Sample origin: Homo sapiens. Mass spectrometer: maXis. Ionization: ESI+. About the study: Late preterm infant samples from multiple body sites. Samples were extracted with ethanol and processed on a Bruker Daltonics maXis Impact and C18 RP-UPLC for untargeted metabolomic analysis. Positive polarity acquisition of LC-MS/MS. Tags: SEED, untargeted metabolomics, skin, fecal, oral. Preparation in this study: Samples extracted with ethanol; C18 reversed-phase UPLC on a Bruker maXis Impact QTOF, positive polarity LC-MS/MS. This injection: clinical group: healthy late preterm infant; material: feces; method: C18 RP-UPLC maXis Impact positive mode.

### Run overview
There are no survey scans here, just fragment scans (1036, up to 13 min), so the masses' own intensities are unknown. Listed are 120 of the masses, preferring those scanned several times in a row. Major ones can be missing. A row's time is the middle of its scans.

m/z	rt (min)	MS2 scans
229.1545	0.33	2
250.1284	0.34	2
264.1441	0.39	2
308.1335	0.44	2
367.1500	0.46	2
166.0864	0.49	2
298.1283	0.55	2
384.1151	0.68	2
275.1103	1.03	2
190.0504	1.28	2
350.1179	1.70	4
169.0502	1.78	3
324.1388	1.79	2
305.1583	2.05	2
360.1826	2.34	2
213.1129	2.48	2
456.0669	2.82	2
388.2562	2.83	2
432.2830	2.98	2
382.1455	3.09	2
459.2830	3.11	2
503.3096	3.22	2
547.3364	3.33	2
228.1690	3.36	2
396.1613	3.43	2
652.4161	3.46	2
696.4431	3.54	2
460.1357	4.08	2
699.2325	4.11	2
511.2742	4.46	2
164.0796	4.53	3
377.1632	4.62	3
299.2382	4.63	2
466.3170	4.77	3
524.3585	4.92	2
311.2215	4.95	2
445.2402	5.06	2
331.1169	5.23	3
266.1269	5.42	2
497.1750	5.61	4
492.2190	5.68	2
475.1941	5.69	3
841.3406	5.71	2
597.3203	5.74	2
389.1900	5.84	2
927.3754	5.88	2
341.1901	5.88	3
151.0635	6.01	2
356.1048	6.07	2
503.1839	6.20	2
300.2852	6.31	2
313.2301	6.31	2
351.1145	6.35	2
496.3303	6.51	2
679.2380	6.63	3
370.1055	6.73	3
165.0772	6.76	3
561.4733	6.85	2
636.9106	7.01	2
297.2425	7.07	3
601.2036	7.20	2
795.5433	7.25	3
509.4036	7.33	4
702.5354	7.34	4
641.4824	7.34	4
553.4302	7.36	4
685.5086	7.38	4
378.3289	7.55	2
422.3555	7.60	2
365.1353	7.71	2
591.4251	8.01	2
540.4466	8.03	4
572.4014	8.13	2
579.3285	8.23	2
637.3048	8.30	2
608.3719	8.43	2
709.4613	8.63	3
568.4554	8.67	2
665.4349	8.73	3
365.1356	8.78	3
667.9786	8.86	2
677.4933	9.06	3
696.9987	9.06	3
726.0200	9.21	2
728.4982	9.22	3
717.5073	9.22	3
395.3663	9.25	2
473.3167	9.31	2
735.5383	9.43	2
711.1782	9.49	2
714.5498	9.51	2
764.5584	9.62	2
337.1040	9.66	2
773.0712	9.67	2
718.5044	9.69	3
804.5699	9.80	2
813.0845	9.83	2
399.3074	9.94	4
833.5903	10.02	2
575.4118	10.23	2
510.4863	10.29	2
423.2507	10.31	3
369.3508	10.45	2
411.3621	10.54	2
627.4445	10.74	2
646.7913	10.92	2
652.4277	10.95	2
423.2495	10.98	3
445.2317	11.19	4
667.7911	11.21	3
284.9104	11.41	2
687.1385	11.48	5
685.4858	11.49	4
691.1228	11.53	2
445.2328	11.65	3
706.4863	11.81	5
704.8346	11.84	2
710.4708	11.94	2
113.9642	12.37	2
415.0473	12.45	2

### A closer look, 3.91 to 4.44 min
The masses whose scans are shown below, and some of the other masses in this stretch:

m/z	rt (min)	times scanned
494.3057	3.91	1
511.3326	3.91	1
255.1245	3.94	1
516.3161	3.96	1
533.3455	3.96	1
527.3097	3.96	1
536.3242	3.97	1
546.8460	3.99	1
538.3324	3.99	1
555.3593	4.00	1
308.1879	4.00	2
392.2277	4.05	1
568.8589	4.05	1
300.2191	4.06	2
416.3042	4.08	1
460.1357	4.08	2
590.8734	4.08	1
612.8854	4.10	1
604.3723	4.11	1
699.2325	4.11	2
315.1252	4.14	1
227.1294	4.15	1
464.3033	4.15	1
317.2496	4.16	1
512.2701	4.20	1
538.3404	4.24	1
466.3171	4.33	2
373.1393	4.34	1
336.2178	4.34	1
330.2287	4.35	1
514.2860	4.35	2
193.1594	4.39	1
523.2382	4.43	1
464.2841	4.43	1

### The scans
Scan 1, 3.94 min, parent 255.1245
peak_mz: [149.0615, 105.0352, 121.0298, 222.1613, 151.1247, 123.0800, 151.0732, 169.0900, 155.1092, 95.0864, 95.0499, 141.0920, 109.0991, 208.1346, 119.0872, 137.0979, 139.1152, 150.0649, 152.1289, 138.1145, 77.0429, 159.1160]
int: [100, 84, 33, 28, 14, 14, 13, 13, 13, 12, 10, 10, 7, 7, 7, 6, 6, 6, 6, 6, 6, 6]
[M+H]+ of C13H18O5, probably 2-[2-(2-hydroxyethoxy)ethoxy]ethyl benzoate, O=C(OCCOCCOCCO)c1ccccc1. Class: Benzene and substituted derivatives.
Candidates for C13H18O5 [M+H]+, with the chance of each:
2-[2-(2-hydroxyethoxy)ethoxy]ethyl benzoate, O=C(OCCOCCOCCO)c1ccccc1, p=0.73
not listed, p=0.27

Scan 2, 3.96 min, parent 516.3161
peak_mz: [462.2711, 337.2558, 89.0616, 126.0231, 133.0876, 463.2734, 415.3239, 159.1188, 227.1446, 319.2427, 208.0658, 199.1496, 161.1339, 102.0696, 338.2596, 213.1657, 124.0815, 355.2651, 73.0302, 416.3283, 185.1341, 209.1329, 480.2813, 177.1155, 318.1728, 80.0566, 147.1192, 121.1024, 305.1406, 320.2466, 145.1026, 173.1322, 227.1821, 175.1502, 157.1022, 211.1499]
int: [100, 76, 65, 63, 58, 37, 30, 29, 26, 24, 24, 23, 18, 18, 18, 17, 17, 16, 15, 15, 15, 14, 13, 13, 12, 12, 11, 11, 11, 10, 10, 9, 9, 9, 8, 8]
Best ion formula, uncertain: C26H46NO9+. This scan alone may not settle the call.

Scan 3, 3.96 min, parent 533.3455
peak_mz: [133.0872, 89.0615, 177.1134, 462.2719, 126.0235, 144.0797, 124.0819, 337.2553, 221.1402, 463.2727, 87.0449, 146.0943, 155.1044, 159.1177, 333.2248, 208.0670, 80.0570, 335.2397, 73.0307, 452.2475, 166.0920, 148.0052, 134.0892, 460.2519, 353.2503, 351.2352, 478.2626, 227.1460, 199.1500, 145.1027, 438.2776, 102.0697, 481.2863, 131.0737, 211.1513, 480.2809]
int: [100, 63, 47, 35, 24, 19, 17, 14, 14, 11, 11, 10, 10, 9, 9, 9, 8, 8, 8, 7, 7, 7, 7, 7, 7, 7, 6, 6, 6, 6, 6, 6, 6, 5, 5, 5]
Best ion formula, uncertain: C26H49N2O9+. This ion alone may not settle the call.

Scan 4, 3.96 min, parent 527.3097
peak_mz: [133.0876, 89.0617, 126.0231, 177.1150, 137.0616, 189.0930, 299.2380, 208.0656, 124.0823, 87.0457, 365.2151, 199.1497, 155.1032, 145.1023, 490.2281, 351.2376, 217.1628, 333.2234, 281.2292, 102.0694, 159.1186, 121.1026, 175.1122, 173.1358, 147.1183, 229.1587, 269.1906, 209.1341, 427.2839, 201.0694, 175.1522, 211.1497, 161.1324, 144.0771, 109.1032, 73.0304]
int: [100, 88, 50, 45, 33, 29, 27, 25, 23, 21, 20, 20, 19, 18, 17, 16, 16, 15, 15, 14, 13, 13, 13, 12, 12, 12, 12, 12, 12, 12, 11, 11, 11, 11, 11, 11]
Best ion formula, uncertain: C24H47O12+. This scan alone may not settle the call.
Candidates for C24H46O12 [M+H]+, with the chance of each:
C#COCCOCCOCCOCCOCCOCCOCCOCCOCCOCCOCCO, p=0.07
C=C(C)C(=O)OCCOCCOCCOCCOCCOCCOCCOCCOCCOCCO, p=0.04
not listed, p=0.89

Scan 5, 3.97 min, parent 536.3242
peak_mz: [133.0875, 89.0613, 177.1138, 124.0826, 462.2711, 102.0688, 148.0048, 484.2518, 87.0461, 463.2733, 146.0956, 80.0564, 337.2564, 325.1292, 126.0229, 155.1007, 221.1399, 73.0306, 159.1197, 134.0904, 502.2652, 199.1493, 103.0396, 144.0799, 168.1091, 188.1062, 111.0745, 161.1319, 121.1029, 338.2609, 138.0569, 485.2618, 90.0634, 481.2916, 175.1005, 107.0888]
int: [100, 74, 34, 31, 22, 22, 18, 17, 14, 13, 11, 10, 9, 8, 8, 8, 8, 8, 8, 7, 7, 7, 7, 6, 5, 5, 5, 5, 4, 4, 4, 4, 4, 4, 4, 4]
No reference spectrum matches. Formula: undetermined. Fragments with one fitting formula: 89.0613 C4H9O2+, 87.0461 C4H7O2+.

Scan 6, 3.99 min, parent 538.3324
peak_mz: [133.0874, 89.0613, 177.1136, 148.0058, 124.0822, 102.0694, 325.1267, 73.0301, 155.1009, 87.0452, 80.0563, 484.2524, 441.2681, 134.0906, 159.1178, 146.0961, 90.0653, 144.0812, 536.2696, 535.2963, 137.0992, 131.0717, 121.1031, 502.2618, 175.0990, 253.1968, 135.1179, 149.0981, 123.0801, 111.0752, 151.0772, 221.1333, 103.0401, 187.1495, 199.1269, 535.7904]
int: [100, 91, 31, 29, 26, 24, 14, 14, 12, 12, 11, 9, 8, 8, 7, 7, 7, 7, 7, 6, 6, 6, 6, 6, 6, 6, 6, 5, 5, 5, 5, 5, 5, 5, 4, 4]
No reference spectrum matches. Formula: undetermined. Fragments with one fitting formula: 159.1178 C12H15+, 121.1031 C9H13+, 89.0613 C4H9O2+, 87.0452 C4H7O2+, 73.0301 C3H5O2+.

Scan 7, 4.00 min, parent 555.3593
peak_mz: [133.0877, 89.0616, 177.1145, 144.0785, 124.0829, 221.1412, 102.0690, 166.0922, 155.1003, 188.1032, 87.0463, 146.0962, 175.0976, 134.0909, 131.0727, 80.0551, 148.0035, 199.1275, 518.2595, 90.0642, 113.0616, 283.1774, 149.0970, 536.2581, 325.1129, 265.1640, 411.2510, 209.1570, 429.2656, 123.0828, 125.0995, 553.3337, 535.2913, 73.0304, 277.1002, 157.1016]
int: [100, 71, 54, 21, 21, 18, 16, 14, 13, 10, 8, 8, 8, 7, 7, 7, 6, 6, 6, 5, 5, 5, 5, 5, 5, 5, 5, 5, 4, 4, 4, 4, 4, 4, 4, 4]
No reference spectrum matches. Formula: undetermined. Fragments with one fitting formula: 113.0616 C6H9O2+, 89.0616 C4H9O2+.

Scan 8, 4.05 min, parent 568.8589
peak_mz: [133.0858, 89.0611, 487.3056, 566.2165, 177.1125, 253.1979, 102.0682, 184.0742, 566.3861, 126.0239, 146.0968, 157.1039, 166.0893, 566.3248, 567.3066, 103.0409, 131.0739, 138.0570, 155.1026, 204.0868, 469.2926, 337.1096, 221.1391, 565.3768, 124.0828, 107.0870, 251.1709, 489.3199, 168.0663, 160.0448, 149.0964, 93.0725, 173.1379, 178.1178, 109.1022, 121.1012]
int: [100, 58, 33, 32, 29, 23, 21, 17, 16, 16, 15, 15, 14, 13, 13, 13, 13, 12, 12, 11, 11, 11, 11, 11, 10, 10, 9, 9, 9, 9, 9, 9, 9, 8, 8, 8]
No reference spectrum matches. Formula: undetermined. Fragments with one fitting formula: 109.1022 C8H13+, 107.0870 C8H11+, 89.0611 C4H9O2+.

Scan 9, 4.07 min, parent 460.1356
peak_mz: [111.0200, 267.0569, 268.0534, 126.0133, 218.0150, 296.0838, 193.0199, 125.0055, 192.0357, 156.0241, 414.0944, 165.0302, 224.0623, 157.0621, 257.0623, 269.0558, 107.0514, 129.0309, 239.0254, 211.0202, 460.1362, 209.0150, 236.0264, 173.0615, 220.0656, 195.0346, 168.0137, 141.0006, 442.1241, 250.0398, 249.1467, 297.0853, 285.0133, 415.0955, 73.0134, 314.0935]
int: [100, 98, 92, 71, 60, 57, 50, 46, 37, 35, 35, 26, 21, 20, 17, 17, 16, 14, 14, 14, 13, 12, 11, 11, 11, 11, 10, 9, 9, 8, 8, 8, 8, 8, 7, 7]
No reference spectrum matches. Formula candidates: C22H26N3O4S2+ 0.20. Mass differences fit C2H6O to 414.0944.

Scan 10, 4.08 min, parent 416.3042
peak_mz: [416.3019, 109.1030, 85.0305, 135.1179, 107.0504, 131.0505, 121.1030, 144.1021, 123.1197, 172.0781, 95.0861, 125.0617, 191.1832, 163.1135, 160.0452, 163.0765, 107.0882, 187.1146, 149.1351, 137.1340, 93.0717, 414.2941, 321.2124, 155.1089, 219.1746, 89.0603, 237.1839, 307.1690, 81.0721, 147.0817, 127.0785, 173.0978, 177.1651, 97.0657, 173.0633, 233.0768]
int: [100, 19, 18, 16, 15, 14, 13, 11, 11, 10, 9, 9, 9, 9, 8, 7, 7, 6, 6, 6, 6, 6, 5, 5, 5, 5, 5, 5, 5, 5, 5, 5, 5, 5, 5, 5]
Likely formula C22H41NO6 ([M+H]+, ion C22H42NO6+). This scan alone may not settle the call.

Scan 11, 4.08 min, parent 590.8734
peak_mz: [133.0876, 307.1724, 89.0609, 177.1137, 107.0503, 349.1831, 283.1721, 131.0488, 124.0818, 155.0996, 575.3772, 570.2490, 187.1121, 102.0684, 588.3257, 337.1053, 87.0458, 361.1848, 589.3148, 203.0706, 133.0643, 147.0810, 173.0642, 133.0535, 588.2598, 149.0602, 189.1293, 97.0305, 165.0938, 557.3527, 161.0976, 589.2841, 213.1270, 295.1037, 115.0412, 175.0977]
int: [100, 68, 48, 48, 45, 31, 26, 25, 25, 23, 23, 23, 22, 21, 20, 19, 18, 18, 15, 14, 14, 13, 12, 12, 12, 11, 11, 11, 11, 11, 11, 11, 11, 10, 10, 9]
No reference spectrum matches. Formula: undetermined. Fragments with one fitting formula: 89.0609 C4H9O2+, 87.0458 C4H7O2+.

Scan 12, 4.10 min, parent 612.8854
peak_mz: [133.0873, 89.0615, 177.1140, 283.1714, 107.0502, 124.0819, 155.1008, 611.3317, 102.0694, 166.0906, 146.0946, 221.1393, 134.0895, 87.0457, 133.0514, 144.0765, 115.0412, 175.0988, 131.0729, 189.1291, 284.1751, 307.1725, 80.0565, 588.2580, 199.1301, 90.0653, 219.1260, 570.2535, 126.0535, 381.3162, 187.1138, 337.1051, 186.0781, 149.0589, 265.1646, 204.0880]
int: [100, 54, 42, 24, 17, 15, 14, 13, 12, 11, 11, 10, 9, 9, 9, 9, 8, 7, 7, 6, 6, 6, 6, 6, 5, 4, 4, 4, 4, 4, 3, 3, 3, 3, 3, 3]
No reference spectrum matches. Formula: undetermined. Fragments with one fitting formula: 89.0615 C4H9O2+, 87.0457 C4H7O2+.

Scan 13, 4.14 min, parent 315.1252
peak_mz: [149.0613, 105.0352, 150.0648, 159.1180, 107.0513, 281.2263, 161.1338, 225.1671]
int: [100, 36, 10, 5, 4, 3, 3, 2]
Likely Diethylene glycol dibenzoate, O=C(OCCOCCOC(=O)c1ccccc1)c1ccccc1 or a close isomer (C18H18O5, [M+H]+).
Candidates for C18H18O5 [M+H]+, with the chance of each:
Diethylene glycol dibenzoate, O=C(OCCOCCOC(=O)c1ccccc1)c1ccccc1, p=0.47
not listed, p=0.53

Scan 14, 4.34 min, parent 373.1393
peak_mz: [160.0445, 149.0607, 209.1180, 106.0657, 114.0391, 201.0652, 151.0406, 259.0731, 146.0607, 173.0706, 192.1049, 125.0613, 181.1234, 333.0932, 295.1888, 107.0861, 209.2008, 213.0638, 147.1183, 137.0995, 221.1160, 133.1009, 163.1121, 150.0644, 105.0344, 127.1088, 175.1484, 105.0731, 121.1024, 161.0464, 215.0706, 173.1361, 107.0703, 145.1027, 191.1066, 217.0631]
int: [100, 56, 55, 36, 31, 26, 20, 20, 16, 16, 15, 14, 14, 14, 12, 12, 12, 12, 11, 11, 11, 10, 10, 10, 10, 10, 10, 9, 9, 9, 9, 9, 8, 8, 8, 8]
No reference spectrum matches. Formula: undetermined. Fragments with one fitting formula: 121.1024 C9H13+, 107.0861 C8H11+, 106.0657 C7H8N+.

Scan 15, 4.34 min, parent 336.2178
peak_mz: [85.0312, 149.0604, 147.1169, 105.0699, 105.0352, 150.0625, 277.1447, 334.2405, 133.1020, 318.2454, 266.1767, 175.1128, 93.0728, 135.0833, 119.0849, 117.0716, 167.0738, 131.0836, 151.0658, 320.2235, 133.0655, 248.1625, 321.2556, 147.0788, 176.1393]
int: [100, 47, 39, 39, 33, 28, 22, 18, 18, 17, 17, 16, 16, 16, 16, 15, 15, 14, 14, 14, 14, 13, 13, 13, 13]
Best ion formula, uncertain: C19H30NO4+.

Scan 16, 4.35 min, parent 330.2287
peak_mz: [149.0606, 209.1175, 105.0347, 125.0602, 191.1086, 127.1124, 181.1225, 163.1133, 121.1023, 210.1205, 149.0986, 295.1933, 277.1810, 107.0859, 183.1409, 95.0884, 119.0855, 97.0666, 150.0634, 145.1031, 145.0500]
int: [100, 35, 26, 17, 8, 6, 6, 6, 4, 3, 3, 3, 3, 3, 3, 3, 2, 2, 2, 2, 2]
Likely formula C17H28O5 ([M+NH4]+, ion C17H32NO5+). This scan alone may not settle the call.

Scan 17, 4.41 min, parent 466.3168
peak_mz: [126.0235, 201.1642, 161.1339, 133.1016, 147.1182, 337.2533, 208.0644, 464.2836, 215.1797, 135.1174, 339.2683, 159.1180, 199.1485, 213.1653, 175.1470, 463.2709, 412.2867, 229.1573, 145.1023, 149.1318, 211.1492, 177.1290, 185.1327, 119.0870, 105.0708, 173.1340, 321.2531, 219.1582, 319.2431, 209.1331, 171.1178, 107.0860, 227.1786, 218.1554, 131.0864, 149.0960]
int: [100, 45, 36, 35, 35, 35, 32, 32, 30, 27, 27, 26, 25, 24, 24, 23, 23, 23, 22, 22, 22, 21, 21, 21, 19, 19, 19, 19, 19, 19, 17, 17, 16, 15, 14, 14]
Ion formula C26H44NO6+; adduct and structure open.

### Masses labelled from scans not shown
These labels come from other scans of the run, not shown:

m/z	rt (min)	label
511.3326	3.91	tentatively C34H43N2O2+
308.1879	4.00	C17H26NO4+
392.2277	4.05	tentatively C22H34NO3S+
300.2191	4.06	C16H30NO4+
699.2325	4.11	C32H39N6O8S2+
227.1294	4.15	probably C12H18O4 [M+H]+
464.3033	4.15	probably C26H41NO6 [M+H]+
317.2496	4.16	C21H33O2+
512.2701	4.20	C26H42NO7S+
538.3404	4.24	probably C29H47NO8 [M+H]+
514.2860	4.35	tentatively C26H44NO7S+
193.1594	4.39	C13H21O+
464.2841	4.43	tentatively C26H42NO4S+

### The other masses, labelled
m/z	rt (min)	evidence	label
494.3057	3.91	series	likely a PEG-type polymer or detergent, in a series 44.026 Da apart in neutral mass
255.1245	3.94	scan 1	likely 2-[2-(2-hydroxyethoxy)ethoxy]ethyl benzoate, C13H18O5 [M+H]+, usually a lab contaminant
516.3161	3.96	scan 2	tentatively C26H46NO9+, in a PEG-type series, so probably a contaminant
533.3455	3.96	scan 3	tentatively C26H49N2O9+
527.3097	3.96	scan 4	tentatively C24H47O12+
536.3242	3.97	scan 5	unassigned
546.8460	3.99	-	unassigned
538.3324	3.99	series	likely a PEG-type polymer or detergent, in a series 44.026 Da apart in neutral mass
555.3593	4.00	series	likely a PEG-type polymer or detergent, in a series 44.026 Da apart in neutral mass
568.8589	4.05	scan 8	unassigned
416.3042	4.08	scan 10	probably C22H41NO6 [M+H]+
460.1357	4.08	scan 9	unassigned
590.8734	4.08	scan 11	unassigned
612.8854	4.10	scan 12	unassigned
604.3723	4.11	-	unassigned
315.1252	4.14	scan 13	likely Diethylene glycol dibenzoate or an isomer, C18H18O5 [M+H]+, usually a lab contaminant
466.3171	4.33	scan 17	C26H44NO6+
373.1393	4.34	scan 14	unassigned
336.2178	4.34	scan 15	tentatively C19H30NO4+
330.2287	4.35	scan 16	probably C17H28O5 [M+NH4]+
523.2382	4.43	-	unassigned